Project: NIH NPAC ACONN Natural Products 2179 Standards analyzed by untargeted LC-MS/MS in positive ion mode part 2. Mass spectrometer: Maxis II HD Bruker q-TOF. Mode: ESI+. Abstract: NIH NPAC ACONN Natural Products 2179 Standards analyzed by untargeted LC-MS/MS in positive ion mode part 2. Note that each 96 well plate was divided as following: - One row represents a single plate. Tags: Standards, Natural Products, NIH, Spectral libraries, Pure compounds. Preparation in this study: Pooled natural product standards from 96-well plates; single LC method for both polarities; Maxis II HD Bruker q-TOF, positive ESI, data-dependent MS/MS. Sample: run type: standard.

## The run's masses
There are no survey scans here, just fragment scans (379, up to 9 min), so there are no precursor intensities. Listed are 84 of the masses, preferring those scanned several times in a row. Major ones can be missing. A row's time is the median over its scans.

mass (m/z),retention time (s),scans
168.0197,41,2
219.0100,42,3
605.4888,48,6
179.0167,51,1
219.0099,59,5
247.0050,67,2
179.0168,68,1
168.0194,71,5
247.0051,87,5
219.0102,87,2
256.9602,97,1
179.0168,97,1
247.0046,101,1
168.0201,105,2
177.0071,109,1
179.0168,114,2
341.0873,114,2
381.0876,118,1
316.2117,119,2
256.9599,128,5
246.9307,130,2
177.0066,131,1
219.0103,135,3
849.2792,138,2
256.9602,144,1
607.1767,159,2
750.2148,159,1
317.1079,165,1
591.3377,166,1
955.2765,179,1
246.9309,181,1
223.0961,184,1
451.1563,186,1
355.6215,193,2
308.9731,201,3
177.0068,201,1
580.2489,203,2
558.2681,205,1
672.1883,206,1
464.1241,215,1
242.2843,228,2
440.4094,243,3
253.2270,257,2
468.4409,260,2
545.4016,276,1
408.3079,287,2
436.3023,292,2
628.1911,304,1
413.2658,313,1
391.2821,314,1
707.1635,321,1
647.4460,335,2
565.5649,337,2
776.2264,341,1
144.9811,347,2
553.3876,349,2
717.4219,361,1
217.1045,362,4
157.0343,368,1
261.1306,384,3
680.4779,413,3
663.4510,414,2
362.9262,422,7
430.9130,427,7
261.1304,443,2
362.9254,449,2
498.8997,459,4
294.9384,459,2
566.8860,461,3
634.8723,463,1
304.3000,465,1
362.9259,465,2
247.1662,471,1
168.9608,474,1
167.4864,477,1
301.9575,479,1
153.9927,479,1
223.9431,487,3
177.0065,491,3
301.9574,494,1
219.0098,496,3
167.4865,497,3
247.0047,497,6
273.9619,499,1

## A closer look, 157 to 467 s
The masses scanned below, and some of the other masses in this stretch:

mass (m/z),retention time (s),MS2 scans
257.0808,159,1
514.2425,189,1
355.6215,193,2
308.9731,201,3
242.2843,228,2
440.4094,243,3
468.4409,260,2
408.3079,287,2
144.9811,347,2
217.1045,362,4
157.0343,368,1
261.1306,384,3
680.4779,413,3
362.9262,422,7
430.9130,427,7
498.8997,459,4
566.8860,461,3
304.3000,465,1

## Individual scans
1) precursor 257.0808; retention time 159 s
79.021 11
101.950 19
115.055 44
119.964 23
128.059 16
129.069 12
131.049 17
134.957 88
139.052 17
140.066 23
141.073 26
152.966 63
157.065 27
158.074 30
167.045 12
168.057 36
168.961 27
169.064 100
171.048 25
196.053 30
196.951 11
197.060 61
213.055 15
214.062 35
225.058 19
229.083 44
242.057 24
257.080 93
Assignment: Composition C15H13O4+; not identified further.

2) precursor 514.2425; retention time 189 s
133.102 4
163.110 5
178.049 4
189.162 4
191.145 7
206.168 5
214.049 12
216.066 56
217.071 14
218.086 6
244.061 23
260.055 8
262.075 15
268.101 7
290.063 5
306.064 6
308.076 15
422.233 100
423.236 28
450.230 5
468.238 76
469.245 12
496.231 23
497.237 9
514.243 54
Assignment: Likely formula C28H35NO8 ([M+H]+, ion C28H36NO8+).
Candidates for C28H35NO8 [M+H]+, with the chance of each: CC1CCC2C(C)(C)C(=O)CCC2(C)C12Cc1c(O)cc3c(c1O2)CN(C(CCC(=O)O)C(=O)O)C3=O: 44%; CC1CCC2C(C)(C)C(=O)CCC2(C)C12Cc1c(cc3c(c1O)CN(C(CCC(=O)O)C(=O)O)C3=O)O2 (in silico): 5%; none of these: 51%

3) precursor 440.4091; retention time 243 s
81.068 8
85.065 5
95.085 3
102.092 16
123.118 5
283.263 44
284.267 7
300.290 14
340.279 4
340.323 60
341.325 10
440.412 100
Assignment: Likely formula C27H53NO3 ([M+H]+, ion C27H54NO3+).
Candidates for C27H53NO3 [M+H]+, with the chance of each: CCCCCCCCCCCCCCCC(=O)OCCN1C(C)(C)CC(O)CC1(C)C (in silico): 20%; none of these: 80%

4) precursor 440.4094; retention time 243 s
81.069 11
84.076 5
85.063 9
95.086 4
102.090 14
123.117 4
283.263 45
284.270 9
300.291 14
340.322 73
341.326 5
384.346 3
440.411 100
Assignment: Likely formula C27H53NO3 ([M+H]+, ion C27H54NO3+).
Candidates for C27H53NO3 [M+H]+, with the chance of each: CCCCCCCCCCCCCCCC(=O)OCCN1C(C)(C)CC(O)CC1(C)C (in silico): 20%; none of these: 80%

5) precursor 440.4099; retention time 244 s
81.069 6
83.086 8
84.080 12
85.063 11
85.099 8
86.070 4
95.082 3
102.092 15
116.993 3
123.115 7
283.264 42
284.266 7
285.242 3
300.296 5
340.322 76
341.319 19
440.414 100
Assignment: Likely formula C27H53NO3 ([M+H]+, ion C27H54NO3+).
Candidates for C27H53NO3 [M+H]+, with the chance of each: CCCCCCCCCCCCCCCC(=O)OCCN1C(C)(C)CC(O)CC1(C)C (in silico): 20%; none of these: 80%

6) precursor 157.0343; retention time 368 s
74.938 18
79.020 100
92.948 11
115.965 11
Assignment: Composition C4H13O2S2+; not identified further.

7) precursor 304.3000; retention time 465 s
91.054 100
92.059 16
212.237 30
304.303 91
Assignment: [M]+ of C21H38N: Benzododecinium, CCCCCCCCCCCC[N+](C)(C)Cc1ccccc1, or an isomer much like it.
Candidates for C21H38N [M]+, with the chance of each: Benzododecinium, CCCCCCCCCCCC[N+](C)(C)Cc1ccccc1: 47%; none of these: 53%

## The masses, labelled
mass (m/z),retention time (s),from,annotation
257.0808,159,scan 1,C15H13O4+
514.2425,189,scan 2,probably C28H35NO8 [M+H]+
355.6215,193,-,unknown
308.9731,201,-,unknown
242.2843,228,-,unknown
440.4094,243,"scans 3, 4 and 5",probably C27H53NO3 [M+H]+
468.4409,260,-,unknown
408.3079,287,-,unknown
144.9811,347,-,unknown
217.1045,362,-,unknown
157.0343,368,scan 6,C4H13O2S2+
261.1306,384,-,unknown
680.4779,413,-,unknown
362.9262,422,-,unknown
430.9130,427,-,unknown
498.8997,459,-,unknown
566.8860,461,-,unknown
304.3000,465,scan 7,"Benzododecinium or an isomer, C21H38N [M]+, usually a lab contaminant"